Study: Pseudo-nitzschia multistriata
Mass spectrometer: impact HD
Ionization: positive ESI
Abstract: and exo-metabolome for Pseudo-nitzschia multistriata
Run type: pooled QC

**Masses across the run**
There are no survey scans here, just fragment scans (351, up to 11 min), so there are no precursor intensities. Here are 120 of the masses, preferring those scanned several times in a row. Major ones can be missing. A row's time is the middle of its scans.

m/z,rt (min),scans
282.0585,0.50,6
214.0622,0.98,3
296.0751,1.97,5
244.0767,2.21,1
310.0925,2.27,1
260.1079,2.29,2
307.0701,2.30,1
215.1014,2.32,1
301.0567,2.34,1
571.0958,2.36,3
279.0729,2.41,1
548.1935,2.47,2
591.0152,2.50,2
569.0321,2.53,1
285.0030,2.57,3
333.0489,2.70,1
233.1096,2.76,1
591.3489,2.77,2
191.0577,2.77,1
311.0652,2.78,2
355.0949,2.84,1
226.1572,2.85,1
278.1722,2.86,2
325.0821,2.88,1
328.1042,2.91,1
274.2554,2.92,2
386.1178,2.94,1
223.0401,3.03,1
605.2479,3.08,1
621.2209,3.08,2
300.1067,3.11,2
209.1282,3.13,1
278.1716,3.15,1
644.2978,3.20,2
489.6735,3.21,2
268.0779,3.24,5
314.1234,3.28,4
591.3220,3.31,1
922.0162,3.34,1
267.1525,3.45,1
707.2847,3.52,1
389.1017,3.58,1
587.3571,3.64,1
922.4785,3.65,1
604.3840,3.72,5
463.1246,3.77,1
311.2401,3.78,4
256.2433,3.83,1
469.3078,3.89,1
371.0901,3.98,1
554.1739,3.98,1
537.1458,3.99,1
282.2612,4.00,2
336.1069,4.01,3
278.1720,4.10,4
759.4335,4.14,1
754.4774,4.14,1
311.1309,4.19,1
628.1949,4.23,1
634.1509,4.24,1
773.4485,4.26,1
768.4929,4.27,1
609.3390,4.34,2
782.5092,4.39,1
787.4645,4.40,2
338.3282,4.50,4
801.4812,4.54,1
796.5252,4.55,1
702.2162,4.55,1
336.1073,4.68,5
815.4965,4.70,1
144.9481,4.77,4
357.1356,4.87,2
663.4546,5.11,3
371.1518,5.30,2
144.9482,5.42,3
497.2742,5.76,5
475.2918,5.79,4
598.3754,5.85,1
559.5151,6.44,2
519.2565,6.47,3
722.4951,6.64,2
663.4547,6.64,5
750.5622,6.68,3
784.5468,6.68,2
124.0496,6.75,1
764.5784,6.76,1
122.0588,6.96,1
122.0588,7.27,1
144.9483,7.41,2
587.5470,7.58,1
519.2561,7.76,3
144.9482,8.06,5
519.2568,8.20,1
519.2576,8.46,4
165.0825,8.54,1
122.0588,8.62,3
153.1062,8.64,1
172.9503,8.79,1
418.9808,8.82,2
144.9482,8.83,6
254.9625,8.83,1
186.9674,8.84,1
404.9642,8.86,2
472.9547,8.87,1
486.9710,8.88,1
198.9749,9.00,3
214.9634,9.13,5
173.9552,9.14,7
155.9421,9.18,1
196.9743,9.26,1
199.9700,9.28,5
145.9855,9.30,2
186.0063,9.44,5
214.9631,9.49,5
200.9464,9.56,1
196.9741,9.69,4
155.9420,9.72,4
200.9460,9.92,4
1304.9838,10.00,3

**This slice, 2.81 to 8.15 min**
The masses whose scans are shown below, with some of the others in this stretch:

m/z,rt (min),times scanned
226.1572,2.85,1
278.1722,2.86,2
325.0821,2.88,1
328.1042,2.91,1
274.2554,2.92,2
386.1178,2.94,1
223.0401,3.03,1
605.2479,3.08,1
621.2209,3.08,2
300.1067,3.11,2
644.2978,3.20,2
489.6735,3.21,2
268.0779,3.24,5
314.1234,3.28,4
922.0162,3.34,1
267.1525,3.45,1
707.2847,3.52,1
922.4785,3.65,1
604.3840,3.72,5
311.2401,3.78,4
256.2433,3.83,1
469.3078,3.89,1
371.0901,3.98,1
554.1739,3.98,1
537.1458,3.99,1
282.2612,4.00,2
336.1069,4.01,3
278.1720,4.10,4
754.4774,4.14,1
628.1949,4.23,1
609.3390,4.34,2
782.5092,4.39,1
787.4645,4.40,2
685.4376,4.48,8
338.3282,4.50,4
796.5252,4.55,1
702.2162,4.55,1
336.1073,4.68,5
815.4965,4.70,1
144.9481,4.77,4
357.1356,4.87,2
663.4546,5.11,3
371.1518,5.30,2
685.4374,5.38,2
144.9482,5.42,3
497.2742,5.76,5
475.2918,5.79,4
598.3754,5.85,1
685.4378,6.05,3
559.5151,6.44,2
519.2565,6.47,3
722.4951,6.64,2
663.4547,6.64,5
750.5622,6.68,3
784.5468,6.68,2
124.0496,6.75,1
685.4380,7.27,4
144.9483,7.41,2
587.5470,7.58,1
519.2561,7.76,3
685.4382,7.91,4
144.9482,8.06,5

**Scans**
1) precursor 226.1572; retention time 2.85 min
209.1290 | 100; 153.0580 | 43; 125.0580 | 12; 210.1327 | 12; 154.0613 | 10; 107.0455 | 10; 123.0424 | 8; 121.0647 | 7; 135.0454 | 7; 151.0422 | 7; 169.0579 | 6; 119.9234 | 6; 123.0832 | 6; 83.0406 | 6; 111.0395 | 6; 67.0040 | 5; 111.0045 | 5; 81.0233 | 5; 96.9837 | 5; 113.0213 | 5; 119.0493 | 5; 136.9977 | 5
Mass differences fit NH3 to 209.1290.

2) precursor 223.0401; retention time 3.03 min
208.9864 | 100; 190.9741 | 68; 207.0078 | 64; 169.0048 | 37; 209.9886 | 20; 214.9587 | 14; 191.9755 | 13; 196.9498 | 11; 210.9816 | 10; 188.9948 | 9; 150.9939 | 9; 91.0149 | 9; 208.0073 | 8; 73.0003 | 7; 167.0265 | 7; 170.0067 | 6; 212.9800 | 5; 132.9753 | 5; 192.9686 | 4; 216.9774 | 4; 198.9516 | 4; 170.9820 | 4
Reads as inorganic or metal-containing ion. Confidence 0.80.

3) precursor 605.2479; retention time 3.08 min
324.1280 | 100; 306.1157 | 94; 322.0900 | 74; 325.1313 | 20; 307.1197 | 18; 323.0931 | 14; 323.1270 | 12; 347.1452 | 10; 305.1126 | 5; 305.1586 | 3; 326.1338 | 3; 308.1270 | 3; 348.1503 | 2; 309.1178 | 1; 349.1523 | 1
Candidate ion formulas, none certain: C31H38N2NaO9+ 0.38.

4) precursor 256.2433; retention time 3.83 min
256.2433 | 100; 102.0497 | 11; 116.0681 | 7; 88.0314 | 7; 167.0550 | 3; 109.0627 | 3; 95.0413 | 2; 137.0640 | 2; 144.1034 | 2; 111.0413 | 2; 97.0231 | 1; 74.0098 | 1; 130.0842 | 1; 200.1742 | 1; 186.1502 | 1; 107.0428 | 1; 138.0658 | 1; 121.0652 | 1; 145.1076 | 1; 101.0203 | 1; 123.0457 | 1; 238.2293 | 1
No annotation.

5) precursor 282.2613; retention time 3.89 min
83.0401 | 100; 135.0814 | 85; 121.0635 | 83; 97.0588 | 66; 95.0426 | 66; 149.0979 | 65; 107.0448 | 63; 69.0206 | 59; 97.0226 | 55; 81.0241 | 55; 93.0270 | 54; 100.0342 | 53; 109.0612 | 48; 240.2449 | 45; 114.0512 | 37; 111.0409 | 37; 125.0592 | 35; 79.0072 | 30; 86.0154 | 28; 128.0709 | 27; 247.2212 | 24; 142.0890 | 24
No annotation.

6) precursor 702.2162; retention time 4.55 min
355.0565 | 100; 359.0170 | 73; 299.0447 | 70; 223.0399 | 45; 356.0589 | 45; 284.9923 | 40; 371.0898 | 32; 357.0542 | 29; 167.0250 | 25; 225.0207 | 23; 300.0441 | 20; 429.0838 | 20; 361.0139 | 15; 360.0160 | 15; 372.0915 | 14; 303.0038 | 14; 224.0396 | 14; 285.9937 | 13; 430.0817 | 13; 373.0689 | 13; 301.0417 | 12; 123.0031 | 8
Candidate ion formulas, none certain: C35H40BrF3N3O4+ 0.83. The first would be C35H39BrF3N3O4 as [M+H]+. Under C35H40BrF3N3O4+: peaks explained: 429.0838 C26H22BrO+, 373.0689 C20H12F3O4+, 371.0898 C21H14F3O3+, 361.0139 C17H12BrF2N2+, 359.0170 C20H12BrN2+, 303.0038 C9H14BrF2O4+, 224.0396 C6H15BrN3O+, 167.0250 C7H4FN2O2+.

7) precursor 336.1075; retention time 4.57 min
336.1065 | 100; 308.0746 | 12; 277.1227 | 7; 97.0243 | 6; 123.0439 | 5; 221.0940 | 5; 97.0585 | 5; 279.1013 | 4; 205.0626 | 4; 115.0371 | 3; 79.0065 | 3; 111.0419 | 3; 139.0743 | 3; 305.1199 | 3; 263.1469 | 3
Mass differences fit C2H4 to 308.0746.

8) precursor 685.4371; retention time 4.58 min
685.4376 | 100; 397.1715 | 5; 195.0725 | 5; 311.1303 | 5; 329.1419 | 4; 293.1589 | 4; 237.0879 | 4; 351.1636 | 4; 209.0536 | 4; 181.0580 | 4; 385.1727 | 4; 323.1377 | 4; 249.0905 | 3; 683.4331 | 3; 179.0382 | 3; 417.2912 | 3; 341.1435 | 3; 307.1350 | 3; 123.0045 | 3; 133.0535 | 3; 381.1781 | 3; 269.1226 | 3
Tentative composition C42H63NaO4P+. Another ion of the same compound would help confirm this.

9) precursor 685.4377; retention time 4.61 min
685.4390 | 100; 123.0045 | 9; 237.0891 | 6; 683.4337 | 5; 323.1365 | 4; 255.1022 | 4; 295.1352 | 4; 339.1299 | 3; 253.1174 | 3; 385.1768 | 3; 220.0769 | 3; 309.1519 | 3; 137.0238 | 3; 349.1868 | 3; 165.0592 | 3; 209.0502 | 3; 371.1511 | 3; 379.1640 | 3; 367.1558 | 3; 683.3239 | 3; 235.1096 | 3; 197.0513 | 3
Tentative composition C42H63NaO4P+. Another ion of the same compound would help confirm this.

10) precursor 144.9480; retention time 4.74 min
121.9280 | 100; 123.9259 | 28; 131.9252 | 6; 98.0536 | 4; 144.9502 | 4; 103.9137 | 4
Reads as inorganic or metal-containing ion. Confidence 0.80.

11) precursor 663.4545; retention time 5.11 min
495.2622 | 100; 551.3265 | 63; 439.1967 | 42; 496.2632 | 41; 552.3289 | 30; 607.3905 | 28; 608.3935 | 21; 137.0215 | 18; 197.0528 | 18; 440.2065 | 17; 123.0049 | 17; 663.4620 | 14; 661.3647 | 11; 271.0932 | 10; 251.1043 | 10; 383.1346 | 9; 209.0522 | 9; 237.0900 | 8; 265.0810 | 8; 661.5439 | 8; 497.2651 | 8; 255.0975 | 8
The ion is C42H64O4P+. A better scan would help confirm this.

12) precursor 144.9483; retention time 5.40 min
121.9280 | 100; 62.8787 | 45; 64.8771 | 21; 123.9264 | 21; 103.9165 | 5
Reads as inorganic or metal-containing ion. Confidence 0.80.

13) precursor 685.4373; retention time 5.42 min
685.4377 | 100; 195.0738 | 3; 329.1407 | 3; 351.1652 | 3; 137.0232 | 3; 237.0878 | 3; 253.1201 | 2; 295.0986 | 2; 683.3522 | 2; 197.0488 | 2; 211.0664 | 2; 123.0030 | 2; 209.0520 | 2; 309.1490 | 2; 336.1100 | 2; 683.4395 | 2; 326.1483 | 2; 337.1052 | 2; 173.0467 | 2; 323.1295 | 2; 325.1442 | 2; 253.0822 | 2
The ion is C42H63NaO4P+. Another ion of the same compound would help confirm this.

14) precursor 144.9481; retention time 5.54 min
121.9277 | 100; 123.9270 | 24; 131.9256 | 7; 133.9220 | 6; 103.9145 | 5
Reads as inorganic or metal-containing ion. Confidence 0.80.

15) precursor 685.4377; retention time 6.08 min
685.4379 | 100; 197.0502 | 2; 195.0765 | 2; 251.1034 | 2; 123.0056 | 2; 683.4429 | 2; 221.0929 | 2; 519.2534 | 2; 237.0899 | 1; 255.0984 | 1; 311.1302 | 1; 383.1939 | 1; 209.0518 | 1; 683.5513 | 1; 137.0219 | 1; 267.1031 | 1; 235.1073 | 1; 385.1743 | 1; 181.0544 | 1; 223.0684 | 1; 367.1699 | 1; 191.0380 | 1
Tentative composition C42H63NaO4P+. Another ion of the same compound would help confirm this.

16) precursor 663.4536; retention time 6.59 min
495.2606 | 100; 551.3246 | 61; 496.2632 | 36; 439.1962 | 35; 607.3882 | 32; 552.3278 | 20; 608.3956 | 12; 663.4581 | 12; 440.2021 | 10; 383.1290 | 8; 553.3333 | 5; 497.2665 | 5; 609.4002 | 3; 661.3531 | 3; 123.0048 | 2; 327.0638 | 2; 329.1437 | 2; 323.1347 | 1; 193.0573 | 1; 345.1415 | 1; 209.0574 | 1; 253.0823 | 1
The ion is C42H64O4P+. A better scan would help confirm this. Much of the strong signal is not assigned to this ion.

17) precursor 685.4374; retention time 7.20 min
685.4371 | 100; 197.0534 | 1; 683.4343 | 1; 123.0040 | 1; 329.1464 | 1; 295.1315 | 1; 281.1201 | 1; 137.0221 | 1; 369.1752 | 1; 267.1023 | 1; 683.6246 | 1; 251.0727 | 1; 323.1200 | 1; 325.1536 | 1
The ion is C42H63NaO4P+. Another ion of the same compound would help confirm this.

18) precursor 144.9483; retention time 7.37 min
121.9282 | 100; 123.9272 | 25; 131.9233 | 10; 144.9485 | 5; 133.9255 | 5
Reads as inorganic or metal-containing ion. Confidence 0.80.

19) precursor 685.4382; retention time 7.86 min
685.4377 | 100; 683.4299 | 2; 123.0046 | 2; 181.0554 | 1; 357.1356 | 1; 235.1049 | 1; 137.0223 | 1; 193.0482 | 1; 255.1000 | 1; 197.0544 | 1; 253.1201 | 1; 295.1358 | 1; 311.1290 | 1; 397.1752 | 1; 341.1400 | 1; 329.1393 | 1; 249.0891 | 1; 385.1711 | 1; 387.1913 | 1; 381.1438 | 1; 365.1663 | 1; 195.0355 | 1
The ion is C42H63NaO4P+. Another ion of the same compound would help confirm this.

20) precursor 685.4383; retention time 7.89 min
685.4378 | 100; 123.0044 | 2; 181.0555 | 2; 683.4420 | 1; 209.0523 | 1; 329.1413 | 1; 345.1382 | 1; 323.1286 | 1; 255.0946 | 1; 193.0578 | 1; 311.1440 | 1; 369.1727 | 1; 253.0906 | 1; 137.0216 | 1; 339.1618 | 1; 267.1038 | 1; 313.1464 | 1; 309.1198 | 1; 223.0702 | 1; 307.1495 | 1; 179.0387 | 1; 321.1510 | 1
The ion is C42H63NaO4P+. Another ion of the same compound would help confirm this.

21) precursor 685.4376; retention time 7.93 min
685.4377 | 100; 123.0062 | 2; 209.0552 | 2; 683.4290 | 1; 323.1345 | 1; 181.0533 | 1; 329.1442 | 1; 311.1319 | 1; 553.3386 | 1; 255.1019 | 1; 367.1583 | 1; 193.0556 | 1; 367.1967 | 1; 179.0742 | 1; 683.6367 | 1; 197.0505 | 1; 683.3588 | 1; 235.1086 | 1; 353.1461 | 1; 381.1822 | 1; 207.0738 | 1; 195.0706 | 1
The ion is C42H63NaO4P+. Another ion of the same compound would help confirm this.

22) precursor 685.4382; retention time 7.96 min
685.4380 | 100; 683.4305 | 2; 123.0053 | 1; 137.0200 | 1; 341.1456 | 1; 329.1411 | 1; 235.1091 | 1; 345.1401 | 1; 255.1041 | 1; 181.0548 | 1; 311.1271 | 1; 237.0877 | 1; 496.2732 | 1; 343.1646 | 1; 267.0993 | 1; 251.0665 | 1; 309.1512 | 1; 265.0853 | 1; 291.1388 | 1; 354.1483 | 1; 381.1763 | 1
Tentative composition C42H63NaO4P+. Another ion of the same compound would help confirm this.

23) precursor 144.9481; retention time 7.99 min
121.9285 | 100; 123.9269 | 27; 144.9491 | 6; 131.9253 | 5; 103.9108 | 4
Reads as inorganic or metal-containing ion. Confidence 0.80.

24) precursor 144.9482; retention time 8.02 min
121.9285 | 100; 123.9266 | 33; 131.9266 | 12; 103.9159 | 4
Reads as inorganic or metal-containing ion. Confidence 0.80.

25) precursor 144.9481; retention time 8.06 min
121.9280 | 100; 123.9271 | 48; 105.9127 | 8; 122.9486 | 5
Reads as inorganic or metal-containing ion. Confidence 0.80.

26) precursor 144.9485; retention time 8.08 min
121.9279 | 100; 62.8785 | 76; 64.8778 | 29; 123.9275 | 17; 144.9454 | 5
Reads as inorganic or metal-containing ion. A better scan would help confirm this. Confidence 0.73.

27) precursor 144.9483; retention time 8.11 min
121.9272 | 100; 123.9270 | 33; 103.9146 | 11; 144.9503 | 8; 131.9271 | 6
Reads as inorganic or metal-containing ion. Confidence 0.80.

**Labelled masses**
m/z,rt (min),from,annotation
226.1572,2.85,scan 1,unassigned
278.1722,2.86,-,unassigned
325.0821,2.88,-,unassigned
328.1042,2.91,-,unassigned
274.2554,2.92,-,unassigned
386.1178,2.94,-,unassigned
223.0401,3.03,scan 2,probably an inorganic or metal-containing ion
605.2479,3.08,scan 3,unassigned
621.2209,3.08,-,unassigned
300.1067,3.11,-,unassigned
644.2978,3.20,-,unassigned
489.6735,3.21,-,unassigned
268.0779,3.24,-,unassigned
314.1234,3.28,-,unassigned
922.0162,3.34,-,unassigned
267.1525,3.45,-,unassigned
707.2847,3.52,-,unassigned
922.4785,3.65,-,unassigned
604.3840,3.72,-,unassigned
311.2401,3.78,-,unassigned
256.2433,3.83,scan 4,unassigned
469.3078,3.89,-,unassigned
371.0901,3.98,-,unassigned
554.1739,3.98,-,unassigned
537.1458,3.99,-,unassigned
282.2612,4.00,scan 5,unassigned
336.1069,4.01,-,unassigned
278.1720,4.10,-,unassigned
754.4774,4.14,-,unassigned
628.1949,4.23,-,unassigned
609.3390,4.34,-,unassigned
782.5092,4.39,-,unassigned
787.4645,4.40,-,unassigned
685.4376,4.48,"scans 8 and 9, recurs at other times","tentatively C42H63NaO4P+ (perhaps background, or a peak's tail)"
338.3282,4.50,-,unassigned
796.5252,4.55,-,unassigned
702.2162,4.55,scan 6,unassigned
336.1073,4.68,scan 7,unassigned
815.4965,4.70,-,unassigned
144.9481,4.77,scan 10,probably an inorganic or metal-containing ion
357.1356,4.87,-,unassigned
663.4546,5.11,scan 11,probably C42H64O4P+
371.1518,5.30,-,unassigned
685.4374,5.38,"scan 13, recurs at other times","probably C42H63NaO4P+ (perhaps background, or a peak's tail)"
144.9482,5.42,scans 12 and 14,probably an inorganic or metal-containing ion
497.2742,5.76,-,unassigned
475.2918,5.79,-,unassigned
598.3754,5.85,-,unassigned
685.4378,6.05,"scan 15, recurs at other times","tentatively C42H63NaO4P+ (perhaps background, or a peak's tail)"
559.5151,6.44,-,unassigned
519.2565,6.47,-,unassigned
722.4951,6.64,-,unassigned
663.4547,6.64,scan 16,probably C42H64O4P+ (the spectrum may be mixed)
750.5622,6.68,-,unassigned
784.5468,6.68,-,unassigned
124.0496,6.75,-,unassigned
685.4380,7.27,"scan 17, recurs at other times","probably C42H63NaO4P+ (perhaps background, or a peak's tail)"
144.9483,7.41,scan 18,probably an inorganic or metal-containing ion
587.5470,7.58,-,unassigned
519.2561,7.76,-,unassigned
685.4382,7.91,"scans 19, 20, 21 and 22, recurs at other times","probably C42H63NaO4P+ (perhaps background, or a peak's tail)"
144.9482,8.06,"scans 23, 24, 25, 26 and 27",probably an inorganic or metal-containing ion